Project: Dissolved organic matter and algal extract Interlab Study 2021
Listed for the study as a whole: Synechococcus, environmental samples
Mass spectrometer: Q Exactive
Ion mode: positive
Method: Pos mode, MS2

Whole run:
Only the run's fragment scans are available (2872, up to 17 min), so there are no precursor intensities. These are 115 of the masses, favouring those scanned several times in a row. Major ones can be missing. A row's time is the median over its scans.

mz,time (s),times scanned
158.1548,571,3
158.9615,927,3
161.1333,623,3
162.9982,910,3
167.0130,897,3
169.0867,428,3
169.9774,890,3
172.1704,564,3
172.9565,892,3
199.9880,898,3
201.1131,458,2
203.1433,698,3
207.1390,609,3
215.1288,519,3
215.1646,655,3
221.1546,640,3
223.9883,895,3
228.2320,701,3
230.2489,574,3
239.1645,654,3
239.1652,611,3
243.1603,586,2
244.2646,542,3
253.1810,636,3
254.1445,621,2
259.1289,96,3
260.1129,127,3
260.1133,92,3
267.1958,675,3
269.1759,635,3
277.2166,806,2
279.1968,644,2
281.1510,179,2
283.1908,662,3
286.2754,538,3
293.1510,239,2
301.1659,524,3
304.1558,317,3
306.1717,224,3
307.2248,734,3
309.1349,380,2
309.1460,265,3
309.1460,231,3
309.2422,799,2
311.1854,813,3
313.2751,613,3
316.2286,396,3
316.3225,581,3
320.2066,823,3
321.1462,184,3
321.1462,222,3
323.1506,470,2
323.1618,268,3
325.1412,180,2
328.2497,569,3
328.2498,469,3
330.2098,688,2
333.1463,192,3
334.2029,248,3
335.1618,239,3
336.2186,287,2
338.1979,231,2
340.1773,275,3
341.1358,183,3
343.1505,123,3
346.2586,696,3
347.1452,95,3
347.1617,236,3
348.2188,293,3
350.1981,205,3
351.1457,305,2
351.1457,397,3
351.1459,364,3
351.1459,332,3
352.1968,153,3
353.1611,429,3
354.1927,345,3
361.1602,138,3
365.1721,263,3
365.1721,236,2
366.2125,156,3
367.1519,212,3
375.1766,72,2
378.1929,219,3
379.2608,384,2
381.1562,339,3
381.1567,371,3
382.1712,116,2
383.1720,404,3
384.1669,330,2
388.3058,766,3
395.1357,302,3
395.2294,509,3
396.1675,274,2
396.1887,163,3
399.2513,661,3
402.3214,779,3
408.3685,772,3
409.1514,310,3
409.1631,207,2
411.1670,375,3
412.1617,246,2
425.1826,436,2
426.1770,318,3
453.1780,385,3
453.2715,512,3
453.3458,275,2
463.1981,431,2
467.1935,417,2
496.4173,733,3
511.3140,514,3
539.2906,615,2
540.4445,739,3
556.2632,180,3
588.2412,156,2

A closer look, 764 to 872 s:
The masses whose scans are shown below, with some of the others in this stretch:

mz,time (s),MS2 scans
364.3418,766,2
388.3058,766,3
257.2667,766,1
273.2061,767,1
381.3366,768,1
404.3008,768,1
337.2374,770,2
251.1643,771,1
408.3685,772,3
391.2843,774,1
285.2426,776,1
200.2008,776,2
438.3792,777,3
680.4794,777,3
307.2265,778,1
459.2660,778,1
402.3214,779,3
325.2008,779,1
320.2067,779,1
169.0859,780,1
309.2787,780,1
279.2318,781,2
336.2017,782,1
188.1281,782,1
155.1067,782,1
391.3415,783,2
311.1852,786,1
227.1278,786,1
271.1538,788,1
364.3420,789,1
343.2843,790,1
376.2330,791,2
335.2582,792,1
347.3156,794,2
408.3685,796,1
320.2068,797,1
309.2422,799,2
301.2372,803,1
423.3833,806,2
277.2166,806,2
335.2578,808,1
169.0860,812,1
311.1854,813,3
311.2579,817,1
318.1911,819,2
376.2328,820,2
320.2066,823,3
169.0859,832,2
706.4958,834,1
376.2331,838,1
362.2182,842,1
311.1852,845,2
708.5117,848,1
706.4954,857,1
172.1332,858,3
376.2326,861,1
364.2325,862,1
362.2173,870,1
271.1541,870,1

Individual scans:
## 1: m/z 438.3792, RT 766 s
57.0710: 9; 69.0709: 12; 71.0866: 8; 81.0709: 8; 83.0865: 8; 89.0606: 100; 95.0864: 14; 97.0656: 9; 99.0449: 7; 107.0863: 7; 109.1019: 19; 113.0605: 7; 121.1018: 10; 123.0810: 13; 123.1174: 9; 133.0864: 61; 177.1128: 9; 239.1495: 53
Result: Ion formula probably C23H52NO6+. A better scan would help confirm this.
Chance of each structure for C23H48O6 [M+NH4]+: 2-[2-[2-[2-(2-tridecoxyethoxy)ethoxy]ethoxy]ethoxy]ethanol, CCCCCCCCCCCCCOCCOCCOCCOCCOCCO 14%; CCCCCCCCCCCC(C)OCCOCCOCCOCCOCCO (in silico) 3%; not listed 83%
Peak assignments: 57.0710 C4H9+; 69.0709 C5H9+; 71.0866 C5H11+; 81.0709 C6H9+; 83.0865 C6H11+; 95.0864 C7H11+; 97.0656 C6H9O+; 99.0449 C5H7O2+; 107.0863 C8H11+; 109.1019 C8H13+; 113.0605 C6H9O2+; 123.1174 C9H15+

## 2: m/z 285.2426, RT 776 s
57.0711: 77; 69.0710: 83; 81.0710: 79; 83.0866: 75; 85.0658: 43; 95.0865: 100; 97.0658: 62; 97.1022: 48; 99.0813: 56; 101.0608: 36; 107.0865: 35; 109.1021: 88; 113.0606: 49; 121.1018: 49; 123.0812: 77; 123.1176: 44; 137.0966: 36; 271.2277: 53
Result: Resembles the [M+H]+ spectrum of Methyl 12-hydroxyoctadecanoate (CCCCCCC(O)CCCCCCCCCCC(=O)OC, m/z 315.2894); the precursor differs by -C2H6. Formula C17H32O3, [M+H]+. The formula is firmer than the structure.
Peak assignments: 57.0711 C4H9+; 69.0710 C5H9+; 81.0710 C6H9+; 83.0866 C6H11+; 85.0658 C5H9O+; 95.0865 C7H11+ (C10H22O3 lost); 97.0658 C6H9O+ (C11H24O2 lost); 97.1022 C7H13+ (C10H20O3 lost); 101.0608 C5H9O2+ (C12H24O lost); 107.0865 C8H11+; 109.1021 C8H13+ (C9H20O3 lost); 123.1176 C9H15+ (C8H18O3 lost); 137.0966 C9H13O+

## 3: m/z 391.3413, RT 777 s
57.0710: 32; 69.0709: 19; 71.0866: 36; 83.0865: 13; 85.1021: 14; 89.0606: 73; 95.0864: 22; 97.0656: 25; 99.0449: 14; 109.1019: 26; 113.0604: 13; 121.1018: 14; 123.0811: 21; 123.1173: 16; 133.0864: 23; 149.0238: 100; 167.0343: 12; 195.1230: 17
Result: Small ions: 113.0604 C6H9O2+, 109.1019 C8H13+, 99.0449 C5H7O2+, 97.0656 C6H9O+, 95.0864 C7H11+, 89.0606 C4H9O2+, 85.1021 C6H13+, 83.0865 C6H11+, 71.0866 C5H11+, 69.0709 C5H9+. Commonly read as 89.0606 (polyethylene glycol unit), though other structures fit.

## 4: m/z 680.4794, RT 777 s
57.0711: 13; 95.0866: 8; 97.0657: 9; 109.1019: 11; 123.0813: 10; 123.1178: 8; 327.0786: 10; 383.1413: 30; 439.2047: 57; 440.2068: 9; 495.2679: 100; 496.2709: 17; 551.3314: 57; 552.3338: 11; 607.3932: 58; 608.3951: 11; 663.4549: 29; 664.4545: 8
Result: C35H70NO9S+ fits the precursor's mass; [M+NH4]+ of C35H66O9S. Structure not assigned.
Peak assignments: 57.0711 C4H9+; 95.0866 C7H11+; 97.0657 C6H9O+; 109.1019 C8H13+; 123.1178 C9H15+; 327.0786 C11H19O9S+; 383.1413 C15H27O9S+; 439.2047 C19H35O9S+; 495.2679 C23H43O9S+ (C12H27N lost); 551.3314 C27H51O9S+ (C8H19N lost); 607.3932 C31H59O9S+ (C4H11N lost); 663.4549 C35H67O9S+ (NH3 lost)

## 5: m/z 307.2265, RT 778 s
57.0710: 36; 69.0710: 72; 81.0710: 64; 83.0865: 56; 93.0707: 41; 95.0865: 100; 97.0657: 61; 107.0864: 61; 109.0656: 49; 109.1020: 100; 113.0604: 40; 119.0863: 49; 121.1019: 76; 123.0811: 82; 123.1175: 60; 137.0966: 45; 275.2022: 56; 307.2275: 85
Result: Neutral losses: CH4O to 275.2022. Small ions: 123.1175 C9H15+, 119.0863 C9H11+, 113.0604 C6H9O2+, 109.1020 C8H13+, 109.0656 C7H9O+, 107.0864 C8H11+, 97.0657 C6H9O+, 95.0865 C7H11+, 93.0707 C7H9+, 83.0865 C6H11+, 81.0710 C6H9+, 69.0710 C5H9+.

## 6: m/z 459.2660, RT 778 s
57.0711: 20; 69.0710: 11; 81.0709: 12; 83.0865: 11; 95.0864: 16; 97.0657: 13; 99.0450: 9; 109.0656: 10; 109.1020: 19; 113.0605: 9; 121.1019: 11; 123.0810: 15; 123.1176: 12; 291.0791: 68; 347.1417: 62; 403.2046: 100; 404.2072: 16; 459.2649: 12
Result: Neutral losses: C4H8 to 403.2046. Candidate ion formulas, none certain: C29H35N2O3+, score 0.53. If right, neutral C29H34N2O3, [M+H]+. If C29H35N2O3+: fragment formulas: 403.2046 C25H27N2O3+, 347.1417 C21H19N2O3+, 291.0791 C17H11N2O3+, 123.1176 C9H15+, 113.0605 C6H9O2+, 109.1020 C8H13+, 109.0656 C7H9O+, 99.0450 C5H7O2+, 97.0657 C6H9O+, 95.0864 C7H11+, 83.0865 C6H11+, 81.0709 C6H9+, 69.0710 C5H9+, 57.0711 C4H9+.

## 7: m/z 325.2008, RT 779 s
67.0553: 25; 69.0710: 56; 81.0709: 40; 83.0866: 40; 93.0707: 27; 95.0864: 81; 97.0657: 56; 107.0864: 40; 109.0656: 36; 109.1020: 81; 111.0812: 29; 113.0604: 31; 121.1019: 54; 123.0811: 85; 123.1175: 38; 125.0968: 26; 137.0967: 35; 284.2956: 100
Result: Small ions: 125.0968 C8H13O+, 123.1175 C9H15+, 113.0604 C6H9O2+, 111.0812 C7H11O+, 109.1020 C8H13+, 109.0656 C7H9O+, 107.0864 C8H11+, 97.0657 C6H9O+, 95.0864 C7H11+, 93.0707 C7H9+, 83.0866 C6H11+, 81.0709 C6H9+, 69.0710 C5H9+, 67.0553 C5H7+.

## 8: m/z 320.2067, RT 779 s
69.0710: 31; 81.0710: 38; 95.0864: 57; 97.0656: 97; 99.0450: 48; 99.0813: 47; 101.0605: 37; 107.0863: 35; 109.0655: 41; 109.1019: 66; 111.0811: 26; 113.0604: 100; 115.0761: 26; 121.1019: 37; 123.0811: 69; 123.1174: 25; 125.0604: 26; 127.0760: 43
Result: Likely formula C15H26O6 ([M+NH4]+, ion C15H30NO6+).
Chance of each structure for C15H26O6 [M+NH4]+: CC1(C)OCC(C2OC(C)(C)OC2C2COC(C)(C)O2)O1 21%; not listed 79%
Peak assignments: 69.0710 C5H9+; 81.0710 C6H9+; 95.0864 C7H11+; 97.0656 C6H9O+; 99.0450 C5H7O2+; 99.0813 C6H11O+; 101.0605 C5H9O2+; 107.0863 C8H11+; 109.0655 C7H9O+; 109.1019 C8H13+; 111.0811 C7H11O+; 113.0604 C6H9O2+; 115.0761 C6H11O2+; 123.1174 C9H15+ (C6H15NO6 lost); 125.0604 C7H9O2+; 127.0760 C7H11O2+ (C8H19NO4 lost)

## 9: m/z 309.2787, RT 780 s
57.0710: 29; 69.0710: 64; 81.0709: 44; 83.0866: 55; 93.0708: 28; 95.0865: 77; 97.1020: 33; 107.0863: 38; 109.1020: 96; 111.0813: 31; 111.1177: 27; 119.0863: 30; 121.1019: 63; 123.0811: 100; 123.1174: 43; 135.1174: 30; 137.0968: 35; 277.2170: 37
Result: Composition C20H37O2+; not identified further.
Peak assignments: 57.0710 C4H9+; 69.0710 C5H9+; 81.0709 C6H9+; 83.0866 C6H11+; 93.0708 C7H9+; 95.0865 C7H11+; 97.1020 C7H13+; 107.0863 C8H11+; 109.1020 C8H13+; 111.0813 C7H11O+ (C13H26O lost); 111.1177 C8H15+ (C12H22O2 lost); 119.0863 C9H11+; 123.1174 C9H15+ (C11H22O2 lost); 135.1174 C10H15+ (C10H22O2 lost); 137.0968 C9H13O+ (C11H24O lost)

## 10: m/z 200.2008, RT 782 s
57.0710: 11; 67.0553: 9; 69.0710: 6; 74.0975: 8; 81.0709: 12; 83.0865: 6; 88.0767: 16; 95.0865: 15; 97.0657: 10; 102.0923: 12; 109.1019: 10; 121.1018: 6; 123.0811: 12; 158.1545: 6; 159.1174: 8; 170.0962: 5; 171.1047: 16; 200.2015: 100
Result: Neutral losses: C3H6 to 158.1545. Small ions: 102.0923 C5H12NO+, 88.0767 C4H10NO+, 83.0865 C6H11+, 74.0975 C4H12N+, 69.0710 C5H9+.

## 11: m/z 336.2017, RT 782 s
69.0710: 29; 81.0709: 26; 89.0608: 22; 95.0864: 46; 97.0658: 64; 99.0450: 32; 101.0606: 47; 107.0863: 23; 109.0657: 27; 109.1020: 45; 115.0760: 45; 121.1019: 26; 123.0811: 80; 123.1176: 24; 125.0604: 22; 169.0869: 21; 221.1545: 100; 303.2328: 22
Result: Small ions: 123.1176 C9H15+, 115.0760 C6H11O2+, 109.1020 C8H13+, 109.0657 C7H9O+, 107.0863 C8H11+, 101.0606 C5H9O2+, 99.0450 C5H7O2+, 97.0658 C6H9O+, 95.0864 C7H11+, 89.0608 C4H9O2+, 81.0709 C6H9+, 69.0710 C5H9+. Commonly read as 89.0608 (polyethylene glycol unit), though other structures fit.

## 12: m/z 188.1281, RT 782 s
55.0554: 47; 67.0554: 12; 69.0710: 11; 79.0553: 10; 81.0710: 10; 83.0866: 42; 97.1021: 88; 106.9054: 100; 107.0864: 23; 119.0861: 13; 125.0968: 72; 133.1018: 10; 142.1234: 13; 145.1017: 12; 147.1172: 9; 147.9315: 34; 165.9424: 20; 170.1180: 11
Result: Likely formula C9H14O3 ([M+NH4]+, ion C9H18NO3+).
Peak assignments: 55.0554 C4H7+ (C5H11NO3 lost); 67.0554 C5H7+ (C4H11NO3 lost); 69.0710 C5H9+ (C4H9NO3 lost); 79.0553 C6H7+; 81.0710 C6H9+ (C3H9NO3 lost); 83.0866 C6H11+ (C3H7NO3 lost); 97.1021 C7H13+ (C2H5NO3 lost); 107.0864 C8H11+; 125.0968 C8H13O+ (CH5NO2 lost)

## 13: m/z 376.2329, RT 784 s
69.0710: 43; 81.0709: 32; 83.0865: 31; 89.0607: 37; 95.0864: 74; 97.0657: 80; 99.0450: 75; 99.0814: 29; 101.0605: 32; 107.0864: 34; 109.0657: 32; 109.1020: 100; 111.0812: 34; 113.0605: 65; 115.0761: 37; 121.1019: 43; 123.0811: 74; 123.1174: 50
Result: Likely formula C18H30O7 ([M+NH4]+, ion C18H34NO7+).
Peak assignments: 69.0710 C5H9+; 81.0709 C6H9+; 83.0865 C6H11+; 89.0607 C4H9O2+; 95.0864 C7H11+; 97.0657 C6H9O+; 99.0450 C5H7O2+; 99.0814 C6H11O+; 101.0605 C5H9O2+; 107.0864 C8H11+; 109.0657 C7H9O+; 109.1020 C8H13+; 111.0812 C7H11O+; 113.0605 C6H9O2+; 115.0761 C6H11O2+; 123.1174 C9H15+

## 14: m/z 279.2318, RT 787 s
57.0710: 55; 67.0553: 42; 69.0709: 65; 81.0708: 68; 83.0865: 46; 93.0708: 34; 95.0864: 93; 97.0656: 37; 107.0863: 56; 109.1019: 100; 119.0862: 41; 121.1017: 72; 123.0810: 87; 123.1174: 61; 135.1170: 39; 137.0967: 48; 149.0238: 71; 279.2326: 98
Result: Small ions: 123.1174 C9H15+, 119.0862 C9H11+, 109.1019 C8H13+, 107.0863 C8H11+, 97.0656 C6H9O+, 95.0864 C7H11+, 93.0708 C7H9+, 83.0865 C6H11+, 81.0708 C6H9+, 69.0709 C5H9+, 67.0553 C5H7+.

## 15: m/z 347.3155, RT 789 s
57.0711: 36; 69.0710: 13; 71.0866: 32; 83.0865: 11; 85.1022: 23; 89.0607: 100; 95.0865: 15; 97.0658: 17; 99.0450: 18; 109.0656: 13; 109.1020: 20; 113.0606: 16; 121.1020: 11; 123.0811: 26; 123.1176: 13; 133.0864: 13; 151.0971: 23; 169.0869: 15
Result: Likely formula C20H42O4 ([M+H]+, ion C20H43O4+).
Chance of each structure for C20H42O4 [M+H]+: 2-[2-(2-tetradecoxyethoxy)ethoxy]ethanol, CCCCCCCCCCCCCCOCCOCCOCCO 52%; not listed 48%
Peak assignments: 57.0711 C4H9+; 69.0710 C5H9+; 71.0866 C5H11+; 83.0865 C6H11+; 85.1022 C6H13+; 95.0865 C7H11+; 97.0658 C6H9O+; 99.0450 C5H7O2+; 109.0656 C7H9O+; 109.1020 C8H13+; 113.0606 C6H9O2+; 123.1176 C9H15+; 151.0971 C6H15O4+ (C14H28 lost)

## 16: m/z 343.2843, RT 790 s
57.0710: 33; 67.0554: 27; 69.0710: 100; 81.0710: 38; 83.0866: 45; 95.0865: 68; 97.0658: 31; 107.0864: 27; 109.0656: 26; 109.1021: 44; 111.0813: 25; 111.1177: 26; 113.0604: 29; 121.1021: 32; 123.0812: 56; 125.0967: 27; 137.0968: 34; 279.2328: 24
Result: Likely formula C20H38O4 ([M+H]+, ion C20H39O4+).
Peak assignments: 57.0710 C4H9+; 67.0554 C5H7+; 69.0710 C5H9+; 81.0710 C6H9+; 83.0866 C6H11+; 95.0865 C7H11+; 97.0658 C6H9O+; 107.0864 C8H11+; 109.0656 C7H9O+; 109.1021 C8H13+; 111.0813 C7H11O+; 111.1177 C8H15+; 113.0604 C6H9O2+; 125.0967 C8H13O+; 137.0968 C9H13O+

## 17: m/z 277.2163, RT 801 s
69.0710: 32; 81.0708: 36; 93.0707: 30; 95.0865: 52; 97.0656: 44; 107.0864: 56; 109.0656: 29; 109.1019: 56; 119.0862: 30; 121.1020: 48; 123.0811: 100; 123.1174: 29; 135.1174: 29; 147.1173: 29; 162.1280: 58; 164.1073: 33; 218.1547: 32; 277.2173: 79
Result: Composition C18H29O2+; not identified further.
Peak assignments: 69.0710 C5H9+; 81.0708 C6H9+ (C12H20O2 lost); 93.0707 C7H9+ (C11H20O2 lost); 95.0865 C7H11+ (C11H18O2 lost); 97.0656 C6H9O+ (C12H20O lost); 107.0864 C8H11+ (C10H18O2 lost); 109.0656 C7H9O+ (C11H20O lost); 109.1019 C8H13+ (C10H16O2 lost); 119.0862 C9H11+ (C9H18O2 lost); 123.1174 C9H15+ (C9H14O2 lost); 135.1174 C10H15+ (C8H14O2 lost); 147.1173 C11H15+ (C7H14O2 lost); 277.2173 C18H29O2+ (precursor)

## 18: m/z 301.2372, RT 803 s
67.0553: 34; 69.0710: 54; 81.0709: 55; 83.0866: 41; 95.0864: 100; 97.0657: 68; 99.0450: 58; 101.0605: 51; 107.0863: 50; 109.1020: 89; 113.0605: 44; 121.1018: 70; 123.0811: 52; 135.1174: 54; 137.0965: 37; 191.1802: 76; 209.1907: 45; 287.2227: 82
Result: Likely formula C17H32O4 ([M+H]+, ion C17H33O4+). Class: Fatty Acyls.
Chance of each structure for C17H32O4 [M+H]+: Dimethyl Pentadecanedioate, COC(=O)CCCCCCCCCCCCCC(=O)OC 15%; not listed 85%
Peak assignments: 67.0553 C5H7+; 69.0710 C5H9+; 81.0709 C6H9+; 83.0866 C6H11+; 95.0864 C7H11+; 97.0657 C6H9O+; 99.0450 C5H7O2+; 101.0605 C5H9O2+; 107.0863 C8H11+; 109.1020 C8H13+ (C9H20O4 lost); 113.0605 C6H9O2+ (C11H24O2 lost); 135.1174 C10H15+; 137.0965 C9H13O+

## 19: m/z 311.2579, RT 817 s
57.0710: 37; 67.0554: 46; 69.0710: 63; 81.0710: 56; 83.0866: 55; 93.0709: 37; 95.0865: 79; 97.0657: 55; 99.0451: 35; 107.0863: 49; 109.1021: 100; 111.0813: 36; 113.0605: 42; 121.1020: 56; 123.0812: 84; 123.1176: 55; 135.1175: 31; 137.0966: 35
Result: Composition C19H35O3+; not identified further.
Peak assignments: 57.0710 C4H9+; 67.0554 C5H7+; 69.0710 C5H9+; 81.0710 C6H9+; 83.0866 C6H11+; 93.0709 C7H9+; 95.0865 C7H11+; 97.0657 C6H9O+; 99.0451 C5H7O2+; 107.0863 C8H11+; 109.1021 C8H13+; 111.0813 C7H11O+; 113.0605 C6H9O2+ (C13H26O lost); 123.1176 C9H15+ (C10H20O3 lost); 135.1175 C10H15+ (C9H20O3 lost); 137.0966 C9H13O+ (C10H22O2 lost)

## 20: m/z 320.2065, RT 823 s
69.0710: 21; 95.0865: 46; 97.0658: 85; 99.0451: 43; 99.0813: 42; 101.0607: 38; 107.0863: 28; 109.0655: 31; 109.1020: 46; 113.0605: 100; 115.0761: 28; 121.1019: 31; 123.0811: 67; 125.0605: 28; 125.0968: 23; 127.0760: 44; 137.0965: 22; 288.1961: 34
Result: Likely formula C15H26O6 ([M+NH4]+, ion C15H30NO6+).
Chance of each structure for C15H26O6 [M+NH4]+: CC1(C)OCC(C2OC(C)(C)OC2C2COC(C)(C)O2)O1 21%; not listed 79%
Peak assignments: 69.0710 C5H9+; 95.0865 C7H11+; 97.0658 C6H9O+; 99.0451 C5H7O2+; 99.0813 C6H11O+; 101.0607 C5H9O2+; 107.0863 C8H11+; 109.0655 C7H9O+; 109.1020 C8H13+; 113.0605 C6H9O2+; 115.0761 C6H11O2+; 125.0605 C7H9O2+; 125.0968 C8H13O+ (C7H17NO5 lost); 127.0760 C7H11O2+ (C8H19NO4 lost); 137.0965 C9H13O+

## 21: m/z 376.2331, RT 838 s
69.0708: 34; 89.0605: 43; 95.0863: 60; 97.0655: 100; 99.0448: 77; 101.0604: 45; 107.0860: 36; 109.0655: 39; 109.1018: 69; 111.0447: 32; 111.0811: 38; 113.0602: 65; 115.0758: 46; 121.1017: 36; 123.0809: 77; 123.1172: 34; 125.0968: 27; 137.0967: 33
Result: Likely formula C18H30O7 ([M+NH4]+, ion C18H34NO7+).
Peak assignments: 69.0708 C5H9+; 89.0605 C4H9O2+; 95.0863 C7H11+; 97.0655 C6H9O+; 99.0448 C5H7O2+; 101.0604 C5H9O2+; 107.0860 C8H11+; 109.0655 C7H9O+; 109.1018 C8H13+; 111.0447 C6H7O2+; 111.0811 C7H11O+; 113.0602 C6H9O2+; 115.0758 C6H11O2+; 123.1172 C9H15+; 125.0968 C8H13O+; 137.0967 C9H13O+

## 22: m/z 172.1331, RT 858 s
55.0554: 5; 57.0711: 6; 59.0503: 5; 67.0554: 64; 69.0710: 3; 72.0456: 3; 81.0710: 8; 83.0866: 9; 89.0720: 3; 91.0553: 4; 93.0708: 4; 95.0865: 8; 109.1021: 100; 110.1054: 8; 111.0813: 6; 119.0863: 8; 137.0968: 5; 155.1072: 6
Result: Composition C9H18NO2+; not identified further.
Peak assignments: 55.0554 C4H7+ (C5H11NO2 lost); 57.0711 C4H9+ (C5H9NO2 lost); 59.0503 C3H7O+ (C6H11NO lost); 67.0554 C5H7+ (C4H11NO2 lost); 81.0710 C6H9+ (C3H9NO2 lost); 83.0866 C6H11+ (C3H7NO2 lost); 93.0708 C7H9+; 95.0865 C7H11+ (C2H7NO2 lost); 109.1021 C8H13+ (CH5NO2 lost); 111.0813 C7H11O+ (C2H7NO lost); 119.0863 C9H11+ (2 H2O + NH3 lost); 137.0968 C9H13O+ (H2O + NH3 lost); 155.1072 C9H15O2+ (NH3 lost)

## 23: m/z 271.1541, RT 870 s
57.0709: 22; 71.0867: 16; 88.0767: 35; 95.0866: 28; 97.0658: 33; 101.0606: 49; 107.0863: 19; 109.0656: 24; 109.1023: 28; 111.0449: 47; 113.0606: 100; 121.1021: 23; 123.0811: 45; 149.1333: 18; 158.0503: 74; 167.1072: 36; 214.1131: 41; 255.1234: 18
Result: Likely formula C14H22O5 ([M+H]+, ion C14H23O5+).
Peak assignments: 57.0709 C4H9+; 71.0867 C5H11+; 95.0866 C7H11+ (C7H12O5 lost); 97.0658 C6H9O+ (C8H14O4 lost); 101.0606 C5H9O2+ (C9H14O3 lost); 107.0863 C8H11+ (C6H12O5 lost); 109.0656 C7H9O+ (C7H14O4 lost); 109.1023 C8H13+ (C6H10O5 lost); 111.0449 C6H7O2+ (C8H16O3 lost); 113.0606 C6H9O2+ (C8H14O3 lost); 149.1333 C11H17+ (C3H6O5 lost); 167.1072 C10H15O2+ (C4H8O3 lost)

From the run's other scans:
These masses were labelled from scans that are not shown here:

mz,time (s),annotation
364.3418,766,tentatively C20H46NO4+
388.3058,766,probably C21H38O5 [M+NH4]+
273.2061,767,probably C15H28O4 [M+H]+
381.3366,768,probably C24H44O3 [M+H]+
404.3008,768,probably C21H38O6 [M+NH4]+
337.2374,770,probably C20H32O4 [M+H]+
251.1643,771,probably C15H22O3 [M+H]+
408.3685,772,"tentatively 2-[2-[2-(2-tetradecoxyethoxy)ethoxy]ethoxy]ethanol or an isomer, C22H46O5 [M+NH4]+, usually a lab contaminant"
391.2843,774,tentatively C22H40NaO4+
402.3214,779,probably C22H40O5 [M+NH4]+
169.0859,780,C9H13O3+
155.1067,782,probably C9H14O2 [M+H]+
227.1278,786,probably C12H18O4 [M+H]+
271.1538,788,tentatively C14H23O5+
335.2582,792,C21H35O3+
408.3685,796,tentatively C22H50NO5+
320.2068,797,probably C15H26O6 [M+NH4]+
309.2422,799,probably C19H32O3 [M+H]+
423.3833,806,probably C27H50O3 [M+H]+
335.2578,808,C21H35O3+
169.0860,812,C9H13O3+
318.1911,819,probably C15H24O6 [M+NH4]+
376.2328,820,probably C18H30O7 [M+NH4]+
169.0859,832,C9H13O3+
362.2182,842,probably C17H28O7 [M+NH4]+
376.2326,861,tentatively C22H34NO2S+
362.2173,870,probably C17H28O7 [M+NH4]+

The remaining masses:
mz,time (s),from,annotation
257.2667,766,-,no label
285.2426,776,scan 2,probably C17H32O3 [M+H]+
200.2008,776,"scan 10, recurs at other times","no label (perhaps background, or a peak's tail)"
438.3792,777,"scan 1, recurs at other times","tentatively C23H52NO6+ (perhaps background, or a peak's tail)"
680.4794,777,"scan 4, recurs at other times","probably C35H66O9S [M+NH4]+ (perhaps background, or a peak's tail)"
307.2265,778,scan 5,no label
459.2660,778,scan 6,no label
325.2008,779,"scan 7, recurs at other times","no label (perhaps background, or a peak's tail)"
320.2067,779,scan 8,probably C15H26O6 [M+NH4]+
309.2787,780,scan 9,C20H37O2+
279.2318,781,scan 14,no label
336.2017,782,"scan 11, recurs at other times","no label (perhaps background, or a peak's tail)"
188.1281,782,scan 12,probably C9H14O3 [M+NH4]+
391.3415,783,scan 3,no label
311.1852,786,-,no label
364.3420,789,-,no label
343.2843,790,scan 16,probably C20H38O4 [M+H]+
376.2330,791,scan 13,probably C18H30O7 [M+NH4]+
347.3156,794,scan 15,probably C20H42O4 [M+H]+
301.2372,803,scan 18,probably C17H32O4 [M+H]+
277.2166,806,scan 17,C18H29O2+
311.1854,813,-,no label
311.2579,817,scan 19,C19H35O3+
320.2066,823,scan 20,probably C15H26O6 [M+NH4]+
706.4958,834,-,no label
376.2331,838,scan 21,probably C18H30O7 [M+NH4]+
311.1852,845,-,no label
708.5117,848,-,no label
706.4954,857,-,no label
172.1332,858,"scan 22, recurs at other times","C9H18NO2+ (perhaps background, or a peak's tail)"
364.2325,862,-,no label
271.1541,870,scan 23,probably C14H22O5 [M+H]+